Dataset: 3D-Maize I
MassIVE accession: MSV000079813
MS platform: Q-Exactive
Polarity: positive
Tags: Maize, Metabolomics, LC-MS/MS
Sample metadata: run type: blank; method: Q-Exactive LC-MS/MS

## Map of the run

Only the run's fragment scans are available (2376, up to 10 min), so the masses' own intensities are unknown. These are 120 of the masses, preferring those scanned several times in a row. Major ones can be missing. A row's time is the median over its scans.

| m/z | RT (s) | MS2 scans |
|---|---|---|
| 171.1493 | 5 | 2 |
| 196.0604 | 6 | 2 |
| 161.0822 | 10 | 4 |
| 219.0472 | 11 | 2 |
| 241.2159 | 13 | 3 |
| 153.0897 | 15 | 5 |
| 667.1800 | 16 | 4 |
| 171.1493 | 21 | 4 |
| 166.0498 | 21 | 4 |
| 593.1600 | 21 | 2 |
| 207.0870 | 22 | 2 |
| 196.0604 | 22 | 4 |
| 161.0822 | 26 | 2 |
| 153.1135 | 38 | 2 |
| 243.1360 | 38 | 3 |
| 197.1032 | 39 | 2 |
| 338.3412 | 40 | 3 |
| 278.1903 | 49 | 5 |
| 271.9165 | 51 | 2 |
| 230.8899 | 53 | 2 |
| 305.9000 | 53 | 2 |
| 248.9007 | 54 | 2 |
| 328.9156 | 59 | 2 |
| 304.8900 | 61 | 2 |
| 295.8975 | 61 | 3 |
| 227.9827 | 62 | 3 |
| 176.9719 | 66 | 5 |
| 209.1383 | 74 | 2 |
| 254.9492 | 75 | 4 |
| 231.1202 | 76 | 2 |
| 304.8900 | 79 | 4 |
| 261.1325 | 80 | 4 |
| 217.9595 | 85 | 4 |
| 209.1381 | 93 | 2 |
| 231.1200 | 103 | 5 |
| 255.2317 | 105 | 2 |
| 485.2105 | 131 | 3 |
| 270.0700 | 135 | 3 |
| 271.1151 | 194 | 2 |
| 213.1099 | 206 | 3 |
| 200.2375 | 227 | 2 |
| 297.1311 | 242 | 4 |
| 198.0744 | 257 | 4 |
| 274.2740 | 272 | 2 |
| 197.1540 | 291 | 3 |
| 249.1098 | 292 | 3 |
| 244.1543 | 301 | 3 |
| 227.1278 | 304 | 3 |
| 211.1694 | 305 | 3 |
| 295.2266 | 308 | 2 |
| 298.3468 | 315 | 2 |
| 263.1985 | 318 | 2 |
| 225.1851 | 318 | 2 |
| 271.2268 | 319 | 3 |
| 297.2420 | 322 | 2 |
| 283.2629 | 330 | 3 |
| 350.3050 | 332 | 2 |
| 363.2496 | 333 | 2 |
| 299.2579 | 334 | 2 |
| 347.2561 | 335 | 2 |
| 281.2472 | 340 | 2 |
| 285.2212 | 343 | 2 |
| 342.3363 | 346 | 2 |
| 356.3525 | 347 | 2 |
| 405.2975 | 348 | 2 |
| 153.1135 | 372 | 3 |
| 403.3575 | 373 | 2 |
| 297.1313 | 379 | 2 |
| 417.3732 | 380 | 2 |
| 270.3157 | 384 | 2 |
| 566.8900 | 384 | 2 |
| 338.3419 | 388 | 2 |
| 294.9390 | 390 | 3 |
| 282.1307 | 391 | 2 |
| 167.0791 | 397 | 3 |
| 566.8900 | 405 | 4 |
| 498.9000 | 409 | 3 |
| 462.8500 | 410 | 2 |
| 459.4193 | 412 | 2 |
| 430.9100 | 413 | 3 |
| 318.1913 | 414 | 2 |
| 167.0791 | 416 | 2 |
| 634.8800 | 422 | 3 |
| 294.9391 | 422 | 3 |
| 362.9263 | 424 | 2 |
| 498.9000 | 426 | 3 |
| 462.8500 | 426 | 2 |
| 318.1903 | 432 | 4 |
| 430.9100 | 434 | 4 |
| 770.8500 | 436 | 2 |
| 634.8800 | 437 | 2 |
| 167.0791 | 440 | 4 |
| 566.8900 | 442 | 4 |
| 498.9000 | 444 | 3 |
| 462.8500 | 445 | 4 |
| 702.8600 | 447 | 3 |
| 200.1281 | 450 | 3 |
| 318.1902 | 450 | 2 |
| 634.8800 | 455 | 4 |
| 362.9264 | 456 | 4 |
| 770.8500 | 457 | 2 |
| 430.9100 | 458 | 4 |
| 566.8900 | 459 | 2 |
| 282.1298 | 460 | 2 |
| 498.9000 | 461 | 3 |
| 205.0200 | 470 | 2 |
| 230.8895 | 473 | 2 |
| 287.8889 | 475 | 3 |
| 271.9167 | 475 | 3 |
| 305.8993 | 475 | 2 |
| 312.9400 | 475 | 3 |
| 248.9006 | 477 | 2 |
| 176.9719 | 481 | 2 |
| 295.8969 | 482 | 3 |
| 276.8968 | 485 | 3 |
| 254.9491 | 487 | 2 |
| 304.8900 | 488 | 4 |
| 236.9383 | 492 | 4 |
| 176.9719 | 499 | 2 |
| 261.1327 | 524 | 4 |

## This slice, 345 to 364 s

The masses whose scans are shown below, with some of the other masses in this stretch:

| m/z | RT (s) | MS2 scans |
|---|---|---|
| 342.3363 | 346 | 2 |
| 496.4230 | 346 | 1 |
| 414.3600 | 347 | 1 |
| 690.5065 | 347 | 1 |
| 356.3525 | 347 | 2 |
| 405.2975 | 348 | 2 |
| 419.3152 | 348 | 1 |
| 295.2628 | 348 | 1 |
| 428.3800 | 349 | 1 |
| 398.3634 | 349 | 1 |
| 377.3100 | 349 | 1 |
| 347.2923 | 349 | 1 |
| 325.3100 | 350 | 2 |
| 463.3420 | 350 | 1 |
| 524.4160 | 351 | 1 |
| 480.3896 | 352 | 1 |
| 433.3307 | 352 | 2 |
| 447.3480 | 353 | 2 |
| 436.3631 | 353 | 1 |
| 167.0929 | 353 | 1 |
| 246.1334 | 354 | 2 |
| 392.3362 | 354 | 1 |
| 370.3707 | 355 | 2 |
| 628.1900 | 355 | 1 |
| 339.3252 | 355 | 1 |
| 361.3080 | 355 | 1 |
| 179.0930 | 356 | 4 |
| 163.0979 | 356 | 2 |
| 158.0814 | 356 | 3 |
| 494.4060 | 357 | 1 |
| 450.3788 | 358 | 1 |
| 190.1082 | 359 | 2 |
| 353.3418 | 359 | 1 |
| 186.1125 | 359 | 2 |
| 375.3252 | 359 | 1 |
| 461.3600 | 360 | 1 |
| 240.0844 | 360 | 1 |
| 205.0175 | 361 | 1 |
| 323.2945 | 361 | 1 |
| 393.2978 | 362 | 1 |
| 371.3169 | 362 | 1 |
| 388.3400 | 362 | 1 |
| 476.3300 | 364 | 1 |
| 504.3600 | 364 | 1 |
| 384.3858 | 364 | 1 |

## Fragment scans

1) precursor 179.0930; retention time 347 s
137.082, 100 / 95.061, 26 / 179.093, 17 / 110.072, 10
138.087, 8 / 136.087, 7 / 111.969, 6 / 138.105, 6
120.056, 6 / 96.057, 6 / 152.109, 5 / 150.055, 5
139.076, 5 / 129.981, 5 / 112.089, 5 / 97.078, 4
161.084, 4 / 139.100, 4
C8H11N4O+; most likely C8H10N4O as [M+H]+. No structure assigned.
Peak formulas, by exact mass:
  95.061: C5H7N2+ (loss of C3H4N2O)
  110.072: C5H8N3+ (loss of C3H3NO)
  120.056: C6H6N3+ (loss of C2H5NO)
  136.087: C7H10N3+ (loss of HNCO)
  137.082: C6H9N4+ (loss of C2H2O)
  179.093: C8H11N4O+ (precursor)

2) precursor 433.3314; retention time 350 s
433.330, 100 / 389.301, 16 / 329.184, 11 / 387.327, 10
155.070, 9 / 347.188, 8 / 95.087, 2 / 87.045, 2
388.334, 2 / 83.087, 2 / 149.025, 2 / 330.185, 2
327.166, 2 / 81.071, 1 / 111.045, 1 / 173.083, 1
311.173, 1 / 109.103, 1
Losses from the precursor: CH2O2 to 387.327. By mass alone: 173.083 C9H9N4+, 95.087 C7H11+, 87.045 C4H7O2+.

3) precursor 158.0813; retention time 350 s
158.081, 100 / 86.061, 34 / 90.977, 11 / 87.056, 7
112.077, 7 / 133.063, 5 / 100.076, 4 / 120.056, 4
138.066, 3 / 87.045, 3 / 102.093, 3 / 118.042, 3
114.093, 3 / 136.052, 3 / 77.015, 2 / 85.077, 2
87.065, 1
The ion is C7H12NO3+. Possibly formed in the source.
Peak formulas, by exact mass:
  86.061: C4H8NO+ (loss of C3H4O2)
  87.045: C4H7O2+ (loss of C3H5NO)
  100.076: C5H10NO+ (loss of C2H2O2)
  158.081: C7H12NO3+ (precursor)

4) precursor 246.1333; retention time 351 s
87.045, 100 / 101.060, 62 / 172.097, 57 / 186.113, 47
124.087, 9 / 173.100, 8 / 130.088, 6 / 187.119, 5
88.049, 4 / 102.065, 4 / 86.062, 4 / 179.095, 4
C11H20NO5+; most likely C11H19NO5 as [M+H]+. No structure assigned. Class: Carboxylic acids and derivatives.
Possible structures for C11H19NO5 [M+H]+ (probability):
  CCC(=O)OCCN(CCOC(C)=O)C(C)=O (in silico) (14%)
  CCC(=O)N(CCOC(C)=O)CCOC(C)=O (in silico) (5%)
  none of these (81%)
Peak formulas, by exact mass:
  87.045: C4H7O2+
  101.060: C5H9O2+
  172.097: C8H14NO3+ (loss of C3H6O2)
  186.113: C9H16NO3+ (loss of C2H4O2)

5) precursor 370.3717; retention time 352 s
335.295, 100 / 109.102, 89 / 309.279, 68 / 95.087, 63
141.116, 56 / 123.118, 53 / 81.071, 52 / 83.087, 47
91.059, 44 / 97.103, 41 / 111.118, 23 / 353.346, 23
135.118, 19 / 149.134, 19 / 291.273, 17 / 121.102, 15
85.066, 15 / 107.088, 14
Losses from the precursor: NH3 to 353.346. By mass alone: 135.118 C10H15+, 121.102 C9H13+, 109.102 C8H13+.

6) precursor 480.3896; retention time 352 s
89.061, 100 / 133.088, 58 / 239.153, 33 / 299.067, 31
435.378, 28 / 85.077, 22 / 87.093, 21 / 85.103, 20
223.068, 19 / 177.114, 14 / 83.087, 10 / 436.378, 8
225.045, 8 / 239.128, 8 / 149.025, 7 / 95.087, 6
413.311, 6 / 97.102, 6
By mass alone: 97.102 C7H13+, 83.087 C6H11+.

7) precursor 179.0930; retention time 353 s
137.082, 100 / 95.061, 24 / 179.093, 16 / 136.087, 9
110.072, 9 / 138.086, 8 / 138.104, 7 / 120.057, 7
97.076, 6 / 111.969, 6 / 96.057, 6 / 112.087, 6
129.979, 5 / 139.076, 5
C8H11N4O+; most likely C8H10N4O as [M+H]+. No structure assigned.
Peak formulas, by exact mass:
  95.061: C5H7N2+ (loss of C3H4N2O)
  97.076: C5H9N2+ (loss of C3H2N2O)
  110.072: C5H8N3+ (loss of C3H3NO)
  112.087: C5H10N3+ (loss of C3HNO)
  136.087: C7H10N3+ (loss of HNCO)
  137.082: C6H9N4+ (loss of C2H2O)
  179.093: C8H11N4O+ (precursor)

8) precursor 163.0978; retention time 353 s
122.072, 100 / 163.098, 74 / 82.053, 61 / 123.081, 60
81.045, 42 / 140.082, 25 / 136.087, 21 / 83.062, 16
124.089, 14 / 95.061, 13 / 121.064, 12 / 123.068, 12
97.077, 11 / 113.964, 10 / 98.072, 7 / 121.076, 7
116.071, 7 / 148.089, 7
The ion is C8H11N4+.
Peak formulas, by exact mass:
  81.045: C4H5N2+ (loss of C4H6N2)
  83.062: C4H7N2+ (loss of C4H4N2)
  95.061: C5H7N2+ (loss of C3H4N2)
  97.077: C5H9N2+ (loss of C3H2N2)
  98.072: C4H8N3+ (loss of C4H3N)
  121.064: C6H7N3+•
  121.076: C7H9N2+ (loss of CH2N2)
  122.072: C6H8N3+ (loss of C2H3N)
  123.068: C5H7N4+ (loss of C3H4)
  136.087: C7H10N3+ (loss of HCN)
  163.098: C8H11N4+ (precursor)

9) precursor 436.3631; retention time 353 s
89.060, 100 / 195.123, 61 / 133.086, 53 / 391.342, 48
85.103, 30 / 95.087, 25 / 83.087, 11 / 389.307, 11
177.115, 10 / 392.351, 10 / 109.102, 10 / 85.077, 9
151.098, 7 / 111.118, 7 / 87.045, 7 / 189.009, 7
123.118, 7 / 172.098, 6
C23H50NO6+; most likely C23H46O6 as [M+NH4]+. No structure assigned. Class: Carboxylic acids and derivatives.
Possible structures for C23H46O6 [M+NH4]+ (probability):
  CCCCCCCCCCCCCCOCCOCCOCCOCCOC=O (in silico) (14%)
  none of these (86%)
Peak formulas, by exact mass:
  87.045: C4H7O2+
  109.102: C8H13+
  111.118: C8H15+
  123.118: C9H15+
  151.098: C6H15O4+
  172.098: C8H14NO3+
  195.123: C8H19O5+
  391.342: C22H47O5+ (loss of CH3NO)

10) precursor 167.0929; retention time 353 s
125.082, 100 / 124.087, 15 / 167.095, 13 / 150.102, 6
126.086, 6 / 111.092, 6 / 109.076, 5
C7H11N4O+; most likely C7H10N4O as [M+H]+. No structure assigned. Class: Organonitrogen compounds.
Possible structures for C7H10N4O [M+H]+ (probability):
  CC(=O)Nc1nc(C)nc(C)n1 (in silico) (6%)
  CC(=O)Nc1nnc(C)c(C)n1 (in silico) (5%)
  N-[6-(methylamino)pyrimidin-4-yl]acetamide, CNc1cc(NC(C)=O)ncn1 (4%)
  none of these (85%)
Peak formulas, by exact mass:
  109.076: C6H9N2+ (loss of CH2N2O)
  111.092: C6H11N2+ (loss of CN2O)
  124.087: C6H10N3+ (loss of HNCO)
  125.082: C5H9N4+ (loss of C2H2O)
  167.095: C7H11N4O+ (precursor)

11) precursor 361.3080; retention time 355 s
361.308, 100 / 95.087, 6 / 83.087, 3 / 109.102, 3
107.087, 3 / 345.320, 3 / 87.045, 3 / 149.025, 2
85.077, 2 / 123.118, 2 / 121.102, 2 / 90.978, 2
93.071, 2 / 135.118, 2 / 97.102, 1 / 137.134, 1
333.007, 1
The ion is C22H42NaO2+. This ion alone may not settle the call.
Peak formulas, by exact mass:
  83.087: C6H11+
  87.045: C4H7O2+
  93.071: C7H9+
  95.087: C7H11+
  97.102: C7H13+
  109.102: C8H13+
  121.102: C9H13+
  123.118: C9H15+
  135.118: C10H15+
  361.308: C22H42NaO2+ (precursor)

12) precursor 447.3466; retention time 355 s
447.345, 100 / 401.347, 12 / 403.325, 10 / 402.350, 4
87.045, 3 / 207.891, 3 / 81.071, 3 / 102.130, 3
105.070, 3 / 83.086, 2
By mass alone: 105.070 C8H9+, 83.086 C6H11+.

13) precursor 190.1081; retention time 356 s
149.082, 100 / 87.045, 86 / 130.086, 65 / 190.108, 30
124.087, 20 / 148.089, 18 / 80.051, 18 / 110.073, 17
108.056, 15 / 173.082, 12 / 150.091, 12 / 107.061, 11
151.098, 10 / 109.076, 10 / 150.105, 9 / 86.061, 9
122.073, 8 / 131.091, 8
The ion is C8H16NO4+.
Peak formulas, by exact mass:
  80.051: C5H6N+
  86.061: C4H8NO+
  87.045: C4H7O2+
  130.086: C6H12NO2+ (loss of C2H4O2)
  149.082: C6H13O4+ (loss of C2H3N)
  151.098: C6H15O4+ (loss of C2HN)
  173.082: C8H13O4+ (loss of NH3)
  190.108: C8H16NO4+ (precursor)

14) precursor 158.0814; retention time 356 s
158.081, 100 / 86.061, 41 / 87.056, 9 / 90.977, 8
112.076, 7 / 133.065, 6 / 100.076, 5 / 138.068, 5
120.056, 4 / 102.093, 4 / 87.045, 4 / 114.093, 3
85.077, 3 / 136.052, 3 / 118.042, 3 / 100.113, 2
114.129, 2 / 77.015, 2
The ion is C7H12NO3+. Possibly formed in the source.
Peak formulas, by exact mass:
  86.061: C4H8NO+ (loss of C3H4O2)
  87.045: C4H7O2+ (loss of C3H5NO)
  100.076: C5H10NO+ (loss of C2H2O2)
  102.093: C5H12NO+ (loss of C2O2)
  112.076: C6H10NO+ (loss of CH2O2)
  158.081: C7H12NO3+ (precursor)

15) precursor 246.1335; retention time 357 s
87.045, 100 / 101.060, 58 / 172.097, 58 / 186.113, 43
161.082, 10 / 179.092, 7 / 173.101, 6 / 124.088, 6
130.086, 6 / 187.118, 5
C11H20NO5+; most likely C11H19NO5 as [M+H]+. No structure assigned. Class: Carboxylic acids and derivatives.
Possible structures for C11H19NO5 [M+H]+ (probability):
  CCC(=O)OCCN(CCOC(C)=O)C(C)=O (in silico) (14%)
  CCC(=O)N(CCOC(C)=O)CCOC(C)=O (in silico) (5%)
  none of these (81%)
Peak formulas, by exact mass:
  87.045: C4H7O2+
  101.060: C5H9O2+
  130.086: C6H12NO2+
  161.082: C7H13O4+ (loss of C4H7NO)
  172.097: C8H14NO3+ (loss of C3H6O2)
  179.092: C7H15O5+ (loss of C4H5N)
  186.113: C9H16NO3+ (loss of C2H4O2)

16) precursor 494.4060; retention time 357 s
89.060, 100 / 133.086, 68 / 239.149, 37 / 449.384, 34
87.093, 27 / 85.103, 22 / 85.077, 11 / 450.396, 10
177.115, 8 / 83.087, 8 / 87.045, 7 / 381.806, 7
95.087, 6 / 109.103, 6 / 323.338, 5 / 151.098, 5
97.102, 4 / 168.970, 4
C26H56NO7+; most likely C26H52O7 as [M+NH4]+. No structure assigned.
Peak formulas, by exact mass:
  83.087: C6H11+
  85.103: C6H13+
  87.045: C4H7O2+
  95.087: C7H11+
  97.102: C7H13+
  109.103: C8H13+
  151.098: C6H15O4+
  239.149: C10H23O6+
  449.384: C25H53O6+ (loss of CH3NO)

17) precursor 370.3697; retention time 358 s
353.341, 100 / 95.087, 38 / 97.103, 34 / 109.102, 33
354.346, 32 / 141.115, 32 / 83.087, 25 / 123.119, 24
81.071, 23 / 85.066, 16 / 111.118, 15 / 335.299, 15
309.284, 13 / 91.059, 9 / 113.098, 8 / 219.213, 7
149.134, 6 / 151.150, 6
By mass alone: 109.102 C8H13+.

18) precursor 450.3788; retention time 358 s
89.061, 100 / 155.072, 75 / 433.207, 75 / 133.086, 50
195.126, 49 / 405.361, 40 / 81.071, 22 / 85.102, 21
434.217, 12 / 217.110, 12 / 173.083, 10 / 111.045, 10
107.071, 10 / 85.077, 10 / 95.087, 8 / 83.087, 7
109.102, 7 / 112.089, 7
Ion formula probably C24H52NO6+. The call may need more than this one scan.

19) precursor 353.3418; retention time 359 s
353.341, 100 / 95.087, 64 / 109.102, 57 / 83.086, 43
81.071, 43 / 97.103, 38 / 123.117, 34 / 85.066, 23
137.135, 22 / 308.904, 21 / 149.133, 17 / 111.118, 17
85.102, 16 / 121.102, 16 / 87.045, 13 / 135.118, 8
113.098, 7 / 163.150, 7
By mass alone: 149.133 C11H17+, 135.118 C10H15+, 123.117 C9H15+, 121.102 C9H13+, 111.118 C8H15+, 109.102 C8H13+, 87.045 C4H7O2+, 85.102 C6H13+, 83.086 C6H11+, 81.071 C6H9+.

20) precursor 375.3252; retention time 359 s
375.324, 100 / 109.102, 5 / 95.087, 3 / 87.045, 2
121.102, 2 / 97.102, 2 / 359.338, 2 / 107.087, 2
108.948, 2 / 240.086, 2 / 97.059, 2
C23H44NaO2+; most likely C23H44O2 as [M+Na]+. No structure assigned. This ion alone may not settle the call.
Peak formulas, by exact mass:
  87.045: C4H7O2+
  95.087: C7H11+
  97.102: C7H13+
  107.087: C8H11+
  109.102: C8H13+
  121.102: C9H13+
  375.324: C23H44NaO2+ (precursor)

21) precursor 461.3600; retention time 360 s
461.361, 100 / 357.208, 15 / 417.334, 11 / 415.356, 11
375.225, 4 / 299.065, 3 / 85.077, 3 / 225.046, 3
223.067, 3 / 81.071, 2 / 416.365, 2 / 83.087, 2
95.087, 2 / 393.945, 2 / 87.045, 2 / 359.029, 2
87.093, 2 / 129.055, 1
Losses from the precursor: CH2O2 to 415.356. By mass alone: 95.087 C7H11+, 85.077 C4H9N2+, 81.071 C6H9+.

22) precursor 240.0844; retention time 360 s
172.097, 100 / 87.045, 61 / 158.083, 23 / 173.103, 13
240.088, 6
C9H15NNaO5+; most likely C9H15NO5 as [M+Na]+. No structure assigned. Class: Carboxylic acids and derivatives. This ion alone may not settle the call.
Peak formulas, by exact mass:
  87.045: C4H7O2+
  172.097: C8H14NO3+ (loss of CHNaO2)
  240.088: C9H15NNaO5+ (precursor)

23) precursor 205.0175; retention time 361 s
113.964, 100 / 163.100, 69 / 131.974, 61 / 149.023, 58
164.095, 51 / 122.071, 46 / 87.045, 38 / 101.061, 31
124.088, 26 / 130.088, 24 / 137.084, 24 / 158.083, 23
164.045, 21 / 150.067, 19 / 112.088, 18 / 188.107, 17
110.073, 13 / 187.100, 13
Unassigned.

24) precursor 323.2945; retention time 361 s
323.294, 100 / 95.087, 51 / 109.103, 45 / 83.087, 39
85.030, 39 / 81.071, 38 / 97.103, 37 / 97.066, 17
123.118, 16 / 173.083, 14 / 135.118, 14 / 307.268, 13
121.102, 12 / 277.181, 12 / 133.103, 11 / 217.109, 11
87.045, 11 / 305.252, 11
The ion is C21H39O2+.

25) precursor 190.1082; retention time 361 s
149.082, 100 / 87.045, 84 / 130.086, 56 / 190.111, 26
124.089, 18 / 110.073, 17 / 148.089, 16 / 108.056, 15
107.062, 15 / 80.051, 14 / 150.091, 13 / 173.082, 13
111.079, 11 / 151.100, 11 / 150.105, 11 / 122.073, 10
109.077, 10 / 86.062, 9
The ion is C8H16NO4+.
Peak formulas, by exact mass:
  87.045: C4H7O2+
  130.086: C6H12NO2+ (loss of C2H4O2)
  149.082: C6H13O4+ (loss of C2H3N)
  173.082: C8H13O4+ (loss of NH3)

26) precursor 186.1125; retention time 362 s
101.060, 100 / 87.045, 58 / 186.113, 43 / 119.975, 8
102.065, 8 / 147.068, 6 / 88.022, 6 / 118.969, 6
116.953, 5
The ion is C9H16NO3+.
Peak formulas, by exact mass:
  87.045: C4H7O2+ (loss of C5H9NO)
  101.060: C5H9O2+ (loss of C4H7NO)
  186.113: C9H16NO3+ (precursor)

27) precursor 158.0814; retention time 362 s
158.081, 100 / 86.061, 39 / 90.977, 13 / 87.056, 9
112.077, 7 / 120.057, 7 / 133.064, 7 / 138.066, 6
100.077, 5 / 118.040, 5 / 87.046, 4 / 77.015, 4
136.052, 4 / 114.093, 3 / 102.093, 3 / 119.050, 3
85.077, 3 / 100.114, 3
The ion is C7H12NO3+. Possibly formed in the source.

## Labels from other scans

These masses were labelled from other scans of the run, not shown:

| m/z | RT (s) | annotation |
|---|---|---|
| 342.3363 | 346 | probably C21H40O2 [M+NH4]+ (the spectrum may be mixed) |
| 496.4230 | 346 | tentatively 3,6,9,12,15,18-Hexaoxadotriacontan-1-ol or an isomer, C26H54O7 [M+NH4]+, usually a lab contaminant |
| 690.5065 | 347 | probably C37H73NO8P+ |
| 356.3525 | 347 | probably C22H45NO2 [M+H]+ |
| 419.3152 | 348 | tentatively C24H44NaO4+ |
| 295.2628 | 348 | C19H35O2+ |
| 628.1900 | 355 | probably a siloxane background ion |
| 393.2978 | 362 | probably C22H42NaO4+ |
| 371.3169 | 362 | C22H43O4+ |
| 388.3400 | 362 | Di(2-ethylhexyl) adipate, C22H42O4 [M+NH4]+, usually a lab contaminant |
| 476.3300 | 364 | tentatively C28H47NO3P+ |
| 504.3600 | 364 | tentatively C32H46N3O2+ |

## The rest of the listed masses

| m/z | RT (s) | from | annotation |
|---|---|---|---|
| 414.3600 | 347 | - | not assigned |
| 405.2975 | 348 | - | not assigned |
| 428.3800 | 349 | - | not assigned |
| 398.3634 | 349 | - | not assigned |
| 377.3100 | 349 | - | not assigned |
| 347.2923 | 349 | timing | probably [M+Na]+ of the molecule that gives 342.3363 (C21H40O2) |
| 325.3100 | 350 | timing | probably [M+H]+ of the molecule that gives 342.3363 (C21H40O2) |
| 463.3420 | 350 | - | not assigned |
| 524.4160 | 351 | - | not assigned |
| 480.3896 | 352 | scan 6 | not assigned |
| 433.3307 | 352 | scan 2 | not assigned |
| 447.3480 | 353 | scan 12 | not assigned |
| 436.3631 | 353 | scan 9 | probably C23H46O6 [M+NH4]+ |
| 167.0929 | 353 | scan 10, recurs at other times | probably C7H10N4O [M+H]+ (perhaps background, or a peak's tail) |
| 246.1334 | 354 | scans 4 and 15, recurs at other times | probably C11H19NO5 [M+H]+ (perhaps background, or a peak's tail) |
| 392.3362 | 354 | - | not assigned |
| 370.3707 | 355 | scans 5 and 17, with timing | probably [M+NH4]+ of the molecule that gives 375.3252 (C23H44O2) |
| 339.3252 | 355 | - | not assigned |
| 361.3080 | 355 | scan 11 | probably C22H42NaO2+ |
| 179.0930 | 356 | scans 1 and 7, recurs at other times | probably C8H10N4O [M+H]+ (perhaps background, or a peak's tail) |
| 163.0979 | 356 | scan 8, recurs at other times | C8H11N4+ (perhaps background, or a peak's tail) |
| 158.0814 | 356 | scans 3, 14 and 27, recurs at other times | probably C7H12NO3+ (perhaps background, or a peak's tail) |
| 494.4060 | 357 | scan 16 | probably C26H52O7 [M+NH4]+ |
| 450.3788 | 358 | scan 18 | tentatively C24H52NO6+ |
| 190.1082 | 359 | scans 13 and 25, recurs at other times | C8H16NO4+ (perhaps background, or a peak's tail) |
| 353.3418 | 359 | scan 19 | not assigned |
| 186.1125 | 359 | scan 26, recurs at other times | C9H16NO3+ (perhaps background, or a peak's tail) |
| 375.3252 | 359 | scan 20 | probably C23H44O2 [M+Na]+ |
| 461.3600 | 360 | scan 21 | not assigned |
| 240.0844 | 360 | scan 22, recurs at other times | probably C9H15NO5 [M+Na]+ (perhaps background, or a peak's tail) |
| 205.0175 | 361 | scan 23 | not assigned |
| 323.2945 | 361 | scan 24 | probably C21H39O2+ |
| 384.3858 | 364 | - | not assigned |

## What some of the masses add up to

- At 346 s, 3 masses probably come from one molecule, C21H40O2: 342.3363 [M+NH4]+, 325.3100 [M+H]+ and 347.2923 [M+Na]+.
- At 359 s, 2 masses probably come from one molecule, C23H44O2: 375.3252 [M+Na]+ and 370.3707 [M+NH4]+.